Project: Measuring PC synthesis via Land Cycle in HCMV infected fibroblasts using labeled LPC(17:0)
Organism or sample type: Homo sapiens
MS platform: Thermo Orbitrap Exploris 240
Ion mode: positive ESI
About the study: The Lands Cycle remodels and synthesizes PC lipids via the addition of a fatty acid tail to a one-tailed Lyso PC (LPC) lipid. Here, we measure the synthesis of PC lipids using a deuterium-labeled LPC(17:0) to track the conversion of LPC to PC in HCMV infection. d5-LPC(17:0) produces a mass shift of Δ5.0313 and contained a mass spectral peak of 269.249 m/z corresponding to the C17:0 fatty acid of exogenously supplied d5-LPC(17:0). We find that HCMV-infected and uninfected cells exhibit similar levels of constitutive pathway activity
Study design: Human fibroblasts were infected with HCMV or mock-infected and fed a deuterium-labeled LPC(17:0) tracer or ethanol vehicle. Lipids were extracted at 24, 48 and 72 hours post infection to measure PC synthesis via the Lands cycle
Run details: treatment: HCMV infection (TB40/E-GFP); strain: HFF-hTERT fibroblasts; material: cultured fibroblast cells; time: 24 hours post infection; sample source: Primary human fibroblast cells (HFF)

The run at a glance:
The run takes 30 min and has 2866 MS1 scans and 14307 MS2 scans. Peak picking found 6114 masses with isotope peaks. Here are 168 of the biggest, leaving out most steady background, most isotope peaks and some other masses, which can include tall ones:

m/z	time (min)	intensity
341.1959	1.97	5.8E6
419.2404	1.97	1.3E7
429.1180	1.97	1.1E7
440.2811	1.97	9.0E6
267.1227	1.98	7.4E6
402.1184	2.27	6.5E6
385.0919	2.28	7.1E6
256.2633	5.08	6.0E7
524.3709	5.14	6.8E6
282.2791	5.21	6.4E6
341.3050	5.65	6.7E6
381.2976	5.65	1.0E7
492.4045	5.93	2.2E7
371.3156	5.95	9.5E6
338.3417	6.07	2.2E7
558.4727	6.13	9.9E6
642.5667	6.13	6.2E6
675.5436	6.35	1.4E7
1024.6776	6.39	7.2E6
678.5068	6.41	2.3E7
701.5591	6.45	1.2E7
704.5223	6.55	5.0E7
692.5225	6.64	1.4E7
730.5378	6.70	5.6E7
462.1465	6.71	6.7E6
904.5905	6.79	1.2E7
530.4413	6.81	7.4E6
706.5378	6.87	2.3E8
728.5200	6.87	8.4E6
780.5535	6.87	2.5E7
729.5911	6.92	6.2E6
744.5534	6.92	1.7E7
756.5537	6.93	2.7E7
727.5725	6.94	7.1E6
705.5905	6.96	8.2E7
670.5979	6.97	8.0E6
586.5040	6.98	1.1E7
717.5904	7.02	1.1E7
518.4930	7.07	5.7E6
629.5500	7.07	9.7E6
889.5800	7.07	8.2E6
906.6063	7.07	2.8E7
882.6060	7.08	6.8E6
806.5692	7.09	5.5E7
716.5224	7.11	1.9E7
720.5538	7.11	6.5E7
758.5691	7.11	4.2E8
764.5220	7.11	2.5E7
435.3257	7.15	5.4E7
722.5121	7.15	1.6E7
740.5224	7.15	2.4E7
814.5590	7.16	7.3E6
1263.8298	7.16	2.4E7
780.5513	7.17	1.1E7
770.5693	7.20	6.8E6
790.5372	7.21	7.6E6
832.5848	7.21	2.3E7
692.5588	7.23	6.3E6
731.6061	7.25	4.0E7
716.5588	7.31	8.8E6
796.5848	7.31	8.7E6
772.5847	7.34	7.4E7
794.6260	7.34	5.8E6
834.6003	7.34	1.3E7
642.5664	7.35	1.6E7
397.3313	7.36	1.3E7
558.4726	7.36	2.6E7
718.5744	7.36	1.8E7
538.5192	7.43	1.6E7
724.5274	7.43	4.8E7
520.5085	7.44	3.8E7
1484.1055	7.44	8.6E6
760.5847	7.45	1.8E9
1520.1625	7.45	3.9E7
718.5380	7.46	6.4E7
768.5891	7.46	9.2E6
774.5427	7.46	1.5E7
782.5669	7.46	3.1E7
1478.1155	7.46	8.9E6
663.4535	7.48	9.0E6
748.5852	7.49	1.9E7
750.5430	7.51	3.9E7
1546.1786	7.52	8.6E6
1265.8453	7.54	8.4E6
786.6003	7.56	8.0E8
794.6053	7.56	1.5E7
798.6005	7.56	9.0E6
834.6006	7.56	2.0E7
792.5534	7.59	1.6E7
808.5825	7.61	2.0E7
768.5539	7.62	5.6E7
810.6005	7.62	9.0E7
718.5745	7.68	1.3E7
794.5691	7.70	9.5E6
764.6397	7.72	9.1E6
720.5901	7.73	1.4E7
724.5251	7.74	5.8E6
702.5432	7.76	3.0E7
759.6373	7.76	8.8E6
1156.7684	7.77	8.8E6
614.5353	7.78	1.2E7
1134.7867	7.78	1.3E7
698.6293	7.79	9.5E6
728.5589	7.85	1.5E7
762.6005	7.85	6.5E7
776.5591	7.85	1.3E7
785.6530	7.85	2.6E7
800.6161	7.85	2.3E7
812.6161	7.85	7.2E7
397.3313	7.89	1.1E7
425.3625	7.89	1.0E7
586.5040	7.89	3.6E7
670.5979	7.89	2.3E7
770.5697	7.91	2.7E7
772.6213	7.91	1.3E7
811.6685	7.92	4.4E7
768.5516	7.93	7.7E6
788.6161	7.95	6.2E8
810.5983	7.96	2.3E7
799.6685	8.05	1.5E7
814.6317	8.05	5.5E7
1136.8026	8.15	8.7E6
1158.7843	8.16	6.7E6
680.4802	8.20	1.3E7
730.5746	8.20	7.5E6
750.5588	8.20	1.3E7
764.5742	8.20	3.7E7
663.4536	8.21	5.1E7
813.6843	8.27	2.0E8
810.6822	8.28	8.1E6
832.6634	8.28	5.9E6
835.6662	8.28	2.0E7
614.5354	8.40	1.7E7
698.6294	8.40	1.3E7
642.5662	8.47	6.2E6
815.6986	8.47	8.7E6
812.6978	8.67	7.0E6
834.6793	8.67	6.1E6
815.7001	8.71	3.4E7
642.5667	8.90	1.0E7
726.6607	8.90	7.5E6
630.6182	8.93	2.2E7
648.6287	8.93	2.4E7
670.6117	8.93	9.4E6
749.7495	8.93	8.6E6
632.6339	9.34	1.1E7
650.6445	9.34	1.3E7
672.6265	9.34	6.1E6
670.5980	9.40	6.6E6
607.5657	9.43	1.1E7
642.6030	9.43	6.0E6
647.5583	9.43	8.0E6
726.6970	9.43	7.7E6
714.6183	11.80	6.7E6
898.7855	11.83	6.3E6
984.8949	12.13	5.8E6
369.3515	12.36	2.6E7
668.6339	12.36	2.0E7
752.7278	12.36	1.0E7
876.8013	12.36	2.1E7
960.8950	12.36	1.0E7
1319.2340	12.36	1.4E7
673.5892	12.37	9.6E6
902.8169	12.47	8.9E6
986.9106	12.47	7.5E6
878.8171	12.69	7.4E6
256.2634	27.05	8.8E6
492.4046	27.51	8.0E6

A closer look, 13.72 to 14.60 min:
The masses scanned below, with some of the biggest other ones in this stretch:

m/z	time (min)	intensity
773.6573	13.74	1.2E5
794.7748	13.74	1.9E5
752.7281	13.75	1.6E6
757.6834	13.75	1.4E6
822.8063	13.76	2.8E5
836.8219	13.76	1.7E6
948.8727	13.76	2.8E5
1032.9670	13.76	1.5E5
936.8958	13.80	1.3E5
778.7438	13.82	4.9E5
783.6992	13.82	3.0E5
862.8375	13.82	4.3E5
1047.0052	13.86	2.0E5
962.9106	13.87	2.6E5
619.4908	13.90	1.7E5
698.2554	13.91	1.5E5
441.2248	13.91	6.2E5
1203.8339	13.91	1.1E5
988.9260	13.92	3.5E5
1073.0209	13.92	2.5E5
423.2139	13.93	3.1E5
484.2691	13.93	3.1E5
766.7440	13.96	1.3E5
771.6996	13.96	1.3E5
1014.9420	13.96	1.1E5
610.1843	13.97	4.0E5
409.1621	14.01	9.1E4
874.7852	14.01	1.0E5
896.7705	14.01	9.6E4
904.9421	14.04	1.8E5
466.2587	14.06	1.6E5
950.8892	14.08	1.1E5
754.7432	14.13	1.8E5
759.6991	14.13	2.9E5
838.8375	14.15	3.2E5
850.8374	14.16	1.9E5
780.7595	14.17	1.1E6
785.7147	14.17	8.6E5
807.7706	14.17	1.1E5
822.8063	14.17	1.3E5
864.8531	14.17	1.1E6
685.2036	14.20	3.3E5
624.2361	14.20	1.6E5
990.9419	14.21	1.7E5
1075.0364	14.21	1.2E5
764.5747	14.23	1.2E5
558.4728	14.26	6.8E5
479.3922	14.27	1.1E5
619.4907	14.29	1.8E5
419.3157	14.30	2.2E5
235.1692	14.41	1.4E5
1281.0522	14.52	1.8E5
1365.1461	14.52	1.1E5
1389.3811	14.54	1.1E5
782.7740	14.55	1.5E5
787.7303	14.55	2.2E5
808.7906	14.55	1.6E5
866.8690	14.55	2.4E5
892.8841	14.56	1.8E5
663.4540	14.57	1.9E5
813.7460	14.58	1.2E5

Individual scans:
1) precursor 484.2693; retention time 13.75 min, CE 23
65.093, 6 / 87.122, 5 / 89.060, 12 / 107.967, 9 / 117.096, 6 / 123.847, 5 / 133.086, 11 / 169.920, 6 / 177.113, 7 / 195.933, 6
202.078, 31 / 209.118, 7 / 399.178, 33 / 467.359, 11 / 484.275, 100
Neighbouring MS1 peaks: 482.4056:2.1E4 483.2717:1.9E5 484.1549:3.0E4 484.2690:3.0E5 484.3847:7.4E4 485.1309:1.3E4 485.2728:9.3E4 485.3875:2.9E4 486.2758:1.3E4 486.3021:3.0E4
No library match. No formula scored well.

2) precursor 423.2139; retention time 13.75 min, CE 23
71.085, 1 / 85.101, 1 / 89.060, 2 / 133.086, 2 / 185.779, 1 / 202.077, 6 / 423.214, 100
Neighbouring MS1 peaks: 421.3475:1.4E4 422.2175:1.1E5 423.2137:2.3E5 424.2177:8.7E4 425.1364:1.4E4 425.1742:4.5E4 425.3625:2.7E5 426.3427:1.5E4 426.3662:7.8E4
Tentative composition C24H32NaO5+. This ion alone may not settle the call.
Fragment ions: m/z 71.085 C5H11+; m/z 85.101 C6H13+; m/z 423.214 precursor

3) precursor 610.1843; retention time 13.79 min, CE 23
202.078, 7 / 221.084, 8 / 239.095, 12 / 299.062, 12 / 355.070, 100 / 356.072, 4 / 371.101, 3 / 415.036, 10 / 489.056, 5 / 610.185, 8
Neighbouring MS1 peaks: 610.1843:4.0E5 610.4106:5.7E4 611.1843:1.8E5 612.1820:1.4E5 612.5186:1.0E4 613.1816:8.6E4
Likely siloxane background ion.

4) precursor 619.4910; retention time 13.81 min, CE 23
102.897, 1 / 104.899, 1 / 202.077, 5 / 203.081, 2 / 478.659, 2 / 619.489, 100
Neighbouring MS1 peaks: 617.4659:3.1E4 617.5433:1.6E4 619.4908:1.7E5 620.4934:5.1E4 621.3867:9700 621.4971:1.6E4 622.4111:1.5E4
Tentative composition C36H68NaO6+. This ion alone may not settle the call.

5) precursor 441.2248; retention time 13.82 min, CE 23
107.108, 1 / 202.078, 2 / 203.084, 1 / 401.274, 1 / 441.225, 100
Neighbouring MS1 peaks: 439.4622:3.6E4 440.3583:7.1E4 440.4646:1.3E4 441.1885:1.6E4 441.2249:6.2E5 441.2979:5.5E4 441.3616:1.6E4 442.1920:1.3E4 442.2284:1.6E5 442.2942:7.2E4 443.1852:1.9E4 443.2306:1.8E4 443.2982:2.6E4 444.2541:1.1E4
Tentative composition C24H34NaO6+.
Possible structures for C24H34O6 [M+Na]+ (probability): COCC(Cc1ccc(OC)c(OC)c1)C(COC)Cc1ccc(OC)c(OC)c1: 0.37; not listed: 0.63

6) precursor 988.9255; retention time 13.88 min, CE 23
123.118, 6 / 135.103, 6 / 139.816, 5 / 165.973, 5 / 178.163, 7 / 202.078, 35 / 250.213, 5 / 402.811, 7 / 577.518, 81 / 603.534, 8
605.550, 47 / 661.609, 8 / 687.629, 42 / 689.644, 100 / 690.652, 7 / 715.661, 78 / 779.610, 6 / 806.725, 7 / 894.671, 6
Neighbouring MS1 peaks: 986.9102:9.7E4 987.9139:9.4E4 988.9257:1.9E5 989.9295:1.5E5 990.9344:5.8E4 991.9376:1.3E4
triacylglycerol; TG 60:2; C63H118O6; [M+NH4]+.
Fragment ions: m/z 577.518 C37H69O4+; m/z 603.534 C39H71O4+; m/z 605.550 C39H73O4+; m/z 687.629 C45H83O4+; m/z 689.644 C45H85O4+; m/z 715.661 C47H87O4+; m/z 806.725 C50H96NO6+

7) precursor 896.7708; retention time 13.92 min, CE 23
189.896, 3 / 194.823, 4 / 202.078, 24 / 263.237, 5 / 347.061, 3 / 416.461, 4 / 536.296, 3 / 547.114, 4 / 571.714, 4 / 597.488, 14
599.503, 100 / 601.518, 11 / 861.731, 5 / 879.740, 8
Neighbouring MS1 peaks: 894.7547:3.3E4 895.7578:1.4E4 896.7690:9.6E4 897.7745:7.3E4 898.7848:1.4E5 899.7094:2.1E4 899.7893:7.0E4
C57H102NO6+; most likely C57H98O6 as [M+NH4]+. No structure assigned. Likely class: Glycerolipids.
Fragment ions: m/z 263.237 C18H31O+; m/z 597.488 C39H65O4+; m/z 599.503 C39H67O4+; m/z 601.518 C39H69O4+; m/z 861.731 C57H97O5+ (H2O + NH3 lost)

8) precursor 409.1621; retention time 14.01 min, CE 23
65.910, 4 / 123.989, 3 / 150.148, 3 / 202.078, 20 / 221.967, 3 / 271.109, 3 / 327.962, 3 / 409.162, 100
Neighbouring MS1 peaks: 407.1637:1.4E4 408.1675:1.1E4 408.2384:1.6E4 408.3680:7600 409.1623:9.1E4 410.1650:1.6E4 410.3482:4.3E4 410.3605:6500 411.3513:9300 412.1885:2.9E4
The ion is C22H26NaO6+. This ion alone may not settle the call.
Fragment ions: m/z 271.109 C18H16NaO+; m/z 409.162 precursor

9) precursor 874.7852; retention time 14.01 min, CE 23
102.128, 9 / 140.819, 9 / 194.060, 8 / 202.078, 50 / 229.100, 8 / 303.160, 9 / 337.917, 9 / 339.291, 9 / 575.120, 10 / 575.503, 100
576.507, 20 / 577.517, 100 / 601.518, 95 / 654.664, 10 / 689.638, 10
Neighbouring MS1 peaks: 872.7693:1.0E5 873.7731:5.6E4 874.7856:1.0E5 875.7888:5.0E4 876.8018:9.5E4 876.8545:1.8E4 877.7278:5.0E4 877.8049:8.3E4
[M+NH4]+ of TG 52:3, C55H100O6 (rule-based lipid annotation).
Fragment ions: m/z 102.128 C6H16N+; m/z 194.060 C13H8NO+; m/z 229.100 C18H13+; m/z 575.503 C37H67O4+; m/z 577.517 C37H69O4+; m/z 601.518 C39H69O4+

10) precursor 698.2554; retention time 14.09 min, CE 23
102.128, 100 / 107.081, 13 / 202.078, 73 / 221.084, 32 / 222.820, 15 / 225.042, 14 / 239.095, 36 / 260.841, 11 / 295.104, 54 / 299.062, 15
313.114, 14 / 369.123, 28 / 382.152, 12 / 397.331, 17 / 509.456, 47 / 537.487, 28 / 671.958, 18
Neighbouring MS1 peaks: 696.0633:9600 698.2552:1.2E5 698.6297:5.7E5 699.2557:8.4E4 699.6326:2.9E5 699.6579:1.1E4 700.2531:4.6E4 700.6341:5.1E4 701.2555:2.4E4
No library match. No formula scored well. The spectrum may be mixed.

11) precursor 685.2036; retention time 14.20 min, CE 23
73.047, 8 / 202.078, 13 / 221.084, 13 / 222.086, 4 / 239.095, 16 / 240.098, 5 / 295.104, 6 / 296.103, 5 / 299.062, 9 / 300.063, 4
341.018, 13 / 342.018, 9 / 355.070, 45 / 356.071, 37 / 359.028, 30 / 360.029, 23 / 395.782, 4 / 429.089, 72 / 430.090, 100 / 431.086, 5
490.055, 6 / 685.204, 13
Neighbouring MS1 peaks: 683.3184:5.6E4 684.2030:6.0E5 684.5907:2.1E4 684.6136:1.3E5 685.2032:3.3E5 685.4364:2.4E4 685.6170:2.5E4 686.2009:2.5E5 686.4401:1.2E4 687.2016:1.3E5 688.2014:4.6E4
Likely siloxane background ion.

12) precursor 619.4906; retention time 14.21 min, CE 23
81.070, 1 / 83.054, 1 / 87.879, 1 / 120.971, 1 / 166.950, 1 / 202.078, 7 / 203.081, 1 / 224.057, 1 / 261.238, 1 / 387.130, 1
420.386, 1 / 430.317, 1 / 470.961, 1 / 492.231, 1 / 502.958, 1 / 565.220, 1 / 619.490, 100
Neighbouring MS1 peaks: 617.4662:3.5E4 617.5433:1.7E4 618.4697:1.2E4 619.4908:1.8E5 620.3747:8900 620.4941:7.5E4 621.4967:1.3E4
Tentative composition C36H68NaO6+. This ion alone may not settle the call.

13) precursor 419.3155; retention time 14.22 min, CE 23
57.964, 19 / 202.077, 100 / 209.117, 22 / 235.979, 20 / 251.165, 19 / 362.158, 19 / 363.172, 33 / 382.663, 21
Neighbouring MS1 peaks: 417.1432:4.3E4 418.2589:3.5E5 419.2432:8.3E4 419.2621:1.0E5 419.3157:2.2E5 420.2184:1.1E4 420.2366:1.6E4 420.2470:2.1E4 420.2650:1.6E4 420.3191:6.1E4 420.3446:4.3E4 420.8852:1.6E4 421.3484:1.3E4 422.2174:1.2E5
Tentative composition C26H43O4+.

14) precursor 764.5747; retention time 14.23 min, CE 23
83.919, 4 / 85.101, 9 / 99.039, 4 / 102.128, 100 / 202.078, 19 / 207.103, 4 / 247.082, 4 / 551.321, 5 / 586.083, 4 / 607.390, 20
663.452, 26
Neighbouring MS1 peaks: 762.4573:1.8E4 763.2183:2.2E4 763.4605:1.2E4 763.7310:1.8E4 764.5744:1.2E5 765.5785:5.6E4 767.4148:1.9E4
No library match. No formula scored well.

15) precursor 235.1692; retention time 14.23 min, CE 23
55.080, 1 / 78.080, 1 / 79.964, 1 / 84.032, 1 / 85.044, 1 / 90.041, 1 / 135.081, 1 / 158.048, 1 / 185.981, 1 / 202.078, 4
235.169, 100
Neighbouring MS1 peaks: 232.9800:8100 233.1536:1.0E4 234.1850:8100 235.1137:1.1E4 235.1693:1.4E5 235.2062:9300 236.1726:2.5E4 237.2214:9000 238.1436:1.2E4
Tentative composition C15H23O2+. A better scan would help confirm this.

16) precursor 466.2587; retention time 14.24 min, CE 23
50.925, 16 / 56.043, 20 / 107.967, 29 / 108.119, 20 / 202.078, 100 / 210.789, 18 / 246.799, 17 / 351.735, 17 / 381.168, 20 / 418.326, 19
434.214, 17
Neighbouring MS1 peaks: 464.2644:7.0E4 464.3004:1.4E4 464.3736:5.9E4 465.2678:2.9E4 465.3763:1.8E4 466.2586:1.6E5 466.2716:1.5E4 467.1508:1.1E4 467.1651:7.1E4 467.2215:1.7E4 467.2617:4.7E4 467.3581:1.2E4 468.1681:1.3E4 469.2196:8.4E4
Tentative composition C28H36NO5+. Much of the strong signal is not assigned to this ion.

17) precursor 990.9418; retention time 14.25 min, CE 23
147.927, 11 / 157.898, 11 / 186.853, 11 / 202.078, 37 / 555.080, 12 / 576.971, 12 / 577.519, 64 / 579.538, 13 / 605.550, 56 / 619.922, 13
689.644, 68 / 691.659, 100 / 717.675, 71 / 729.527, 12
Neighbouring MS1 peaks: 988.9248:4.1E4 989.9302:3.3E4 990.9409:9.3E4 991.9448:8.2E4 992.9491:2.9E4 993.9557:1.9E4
triacylglycerol; TG 60:1; C63H120O6; [M+NH4]+.
Fragment ions: m/z 577.519 C37H69O4+; m/z 605.550 C39H73O4+; m/z 689.644 C45H85O4+; m/z 691.659 C45H87O4+; m/z 717.675 C47H89O4+

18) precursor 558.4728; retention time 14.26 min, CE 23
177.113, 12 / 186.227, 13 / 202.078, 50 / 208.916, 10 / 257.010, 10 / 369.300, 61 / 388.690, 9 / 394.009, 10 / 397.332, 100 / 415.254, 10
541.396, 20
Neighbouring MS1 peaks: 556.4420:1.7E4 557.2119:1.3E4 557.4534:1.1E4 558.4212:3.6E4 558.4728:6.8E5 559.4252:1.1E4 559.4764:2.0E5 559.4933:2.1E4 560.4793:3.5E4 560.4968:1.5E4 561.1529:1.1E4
C32H64NO6+; most likely C32H60O6 as [M+NH4]+. No structure assigned.
Possible structures for C32H60O6 [M+NH4]+ (probability): 2,2-bis(octanoyloxymethyl)butyl decanoate, CCCCCCCCCC(=O)OCC(CC)(COC(=O)CCCCCCC)COC(=O)CCCCCCC: 0.08; not listed: 0.92
Fragment ions: m/z 369.300 C22H41O4+; m/z 397.332 C24H45O4+

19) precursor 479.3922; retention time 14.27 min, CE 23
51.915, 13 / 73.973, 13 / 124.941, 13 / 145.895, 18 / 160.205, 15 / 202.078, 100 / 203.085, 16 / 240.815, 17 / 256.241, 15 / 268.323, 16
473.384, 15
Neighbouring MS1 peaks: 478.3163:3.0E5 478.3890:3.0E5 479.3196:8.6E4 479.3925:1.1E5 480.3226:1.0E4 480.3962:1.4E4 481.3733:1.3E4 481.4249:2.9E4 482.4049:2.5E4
Tentative composition C29H52NO4+. What was isolated is the M+1 isotope of that ion.

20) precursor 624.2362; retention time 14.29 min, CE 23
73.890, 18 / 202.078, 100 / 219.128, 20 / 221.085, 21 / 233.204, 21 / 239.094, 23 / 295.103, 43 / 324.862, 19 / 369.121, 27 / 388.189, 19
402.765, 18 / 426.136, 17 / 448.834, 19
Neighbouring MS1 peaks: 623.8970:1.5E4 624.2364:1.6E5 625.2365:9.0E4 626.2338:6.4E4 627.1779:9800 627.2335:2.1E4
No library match. Tentative formulas, best first: C30H37F3N3O6S+ 0.18.

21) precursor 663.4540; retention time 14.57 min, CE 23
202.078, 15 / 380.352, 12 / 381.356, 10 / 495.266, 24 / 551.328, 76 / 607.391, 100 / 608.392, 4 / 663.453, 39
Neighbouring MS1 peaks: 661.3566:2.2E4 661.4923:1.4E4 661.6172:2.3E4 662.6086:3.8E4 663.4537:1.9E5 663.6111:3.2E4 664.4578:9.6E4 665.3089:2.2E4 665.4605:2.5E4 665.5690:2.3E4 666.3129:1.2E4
The ion is C42H64O4P+. Likely class: Organic phosphoric acids and derivatives.
Fragment ions: m/z 495.266 C30H40O4P+; m/z 551.328 C34H48O4P+; m/z 607.391 C38H56O4P+ (C4H8 lost); m/z 663.453 precursor

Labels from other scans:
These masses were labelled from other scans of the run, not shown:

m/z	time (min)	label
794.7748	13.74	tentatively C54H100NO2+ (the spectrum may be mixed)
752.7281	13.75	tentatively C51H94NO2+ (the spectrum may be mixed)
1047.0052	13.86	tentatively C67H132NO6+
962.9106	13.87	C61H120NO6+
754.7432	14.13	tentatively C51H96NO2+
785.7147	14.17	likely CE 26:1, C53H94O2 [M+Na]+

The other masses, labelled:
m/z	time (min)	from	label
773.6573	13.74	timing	probably [M+K]+ of the molecule that gives 752.7281 (tentatively C51H90O2)
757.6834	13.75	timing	probably [M+Na]+ of the molecule that gives 752.7281 (tentatively C51H90O2)
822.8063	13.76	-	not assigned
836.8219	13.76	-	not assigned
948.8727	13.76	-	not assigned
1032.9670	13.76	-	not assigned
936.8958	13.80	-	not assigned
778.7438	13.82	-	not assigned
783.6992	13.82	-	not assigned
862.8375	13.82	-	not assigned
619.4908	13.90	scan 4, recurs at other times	tentatively C36H68NaO6+ (perhaps background, or a peak's tail)
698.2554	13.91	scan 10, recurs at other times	not assigned (perhaps background, or a peak's tail)
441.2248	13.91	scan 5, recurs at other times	tentatively C24H34NaO6+ (perhaps background, or a peak's tail)
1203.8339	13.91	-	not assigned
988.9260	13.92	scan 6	TG 60:2, C63H118O6 [M+NH4]+
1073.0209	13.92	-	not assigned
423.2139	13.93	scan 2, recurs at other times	tentatively C24H32NaO5+ (perhaps background, or a peak's tail)
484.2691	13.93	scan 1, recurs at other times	not assigned (perhaps background, or a peak's tail)
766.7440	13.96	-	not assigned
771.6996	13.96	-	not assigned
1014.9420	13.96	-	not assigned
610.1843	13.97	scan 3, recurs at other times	probably a siloxane background ion (perhaps background, or a peak's tail)
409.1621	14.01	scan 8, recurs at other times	probably C22H26NaO6+ (perhaps background, or a peak's tail)
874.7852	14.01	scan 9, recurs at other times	TG 52:3, C55H100O6 [M+NH4]+ (perhaps background, or a peak's tail)
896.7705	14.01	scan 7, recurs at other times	probably C57H98O6 [M+NH4]+ (perhaps background, or a peak's tail)
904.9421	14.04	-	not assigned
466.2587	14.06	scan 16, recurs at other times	tentatively C28H36NO5+ (the spectrum may be mixed) (perhaps background, or a peak's tail)
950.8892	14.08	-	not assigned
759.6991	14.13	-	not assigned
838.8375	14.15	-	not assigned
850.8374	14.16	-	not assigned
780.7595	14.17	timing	probably [M+NH4]+ of the molecule that gives 785.7147 (likely CE 26:1)
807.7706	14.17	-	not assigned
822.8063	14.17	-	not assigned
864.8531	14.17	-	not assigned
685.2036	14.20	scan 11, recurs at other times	probably a siloxane background ion (perhaps background, or a peak's tail)
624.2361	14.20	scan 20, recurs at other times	not assigned (perhaps background, or a peak's tail)
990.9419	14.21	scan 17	TG 60:1, C63H120O6 [M+NH4]+
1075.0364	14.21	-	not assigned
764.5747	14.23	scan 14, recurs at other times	not assigned (perhaps background, or a peak's tail)
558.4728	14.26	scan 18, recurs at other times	probably C32H60O6 [M+NH4]+ (perhaps background, or a peak's tail)
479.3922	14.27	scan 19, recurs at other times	perhaps an isotope peak of C29H52NO4+ (perhaps background, or a peak's tail)
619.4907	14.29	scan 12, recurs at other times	tentatively C36H68NaO6+ (perhaps background, or a peak's tail)
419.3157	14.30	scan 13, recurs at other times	tentatively C26H43O4+ (perhaps background, or a peak's tail)
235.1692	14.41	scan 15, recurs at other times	tentatively C15H23O2+ (perhaps background, or a peak's tail)
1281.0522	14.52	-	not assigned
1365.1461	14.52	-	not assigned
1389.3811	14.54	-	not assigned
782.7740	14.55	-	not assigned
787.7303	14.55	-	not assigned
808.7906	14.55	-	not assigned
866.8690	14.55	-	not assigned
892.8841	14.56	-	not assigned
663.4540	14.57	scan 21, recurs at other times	C42H64O4P+ (perhaps background, or a peak's tail)
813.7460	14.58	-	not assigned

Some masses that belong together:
- At 13.75 min, 3 masses probably come from one molecule, C51H90O2: 752.7281 [M+NH4]+, 757.6834 [M+Na]+ and 773.6573 [M+K]+.
- At 14.17 min, 2 masses probably come from one molecule, likely CE 26:1 (C53H94O2): 785.7147 [M+Na]+ and 780.7595 [M+NH4]+.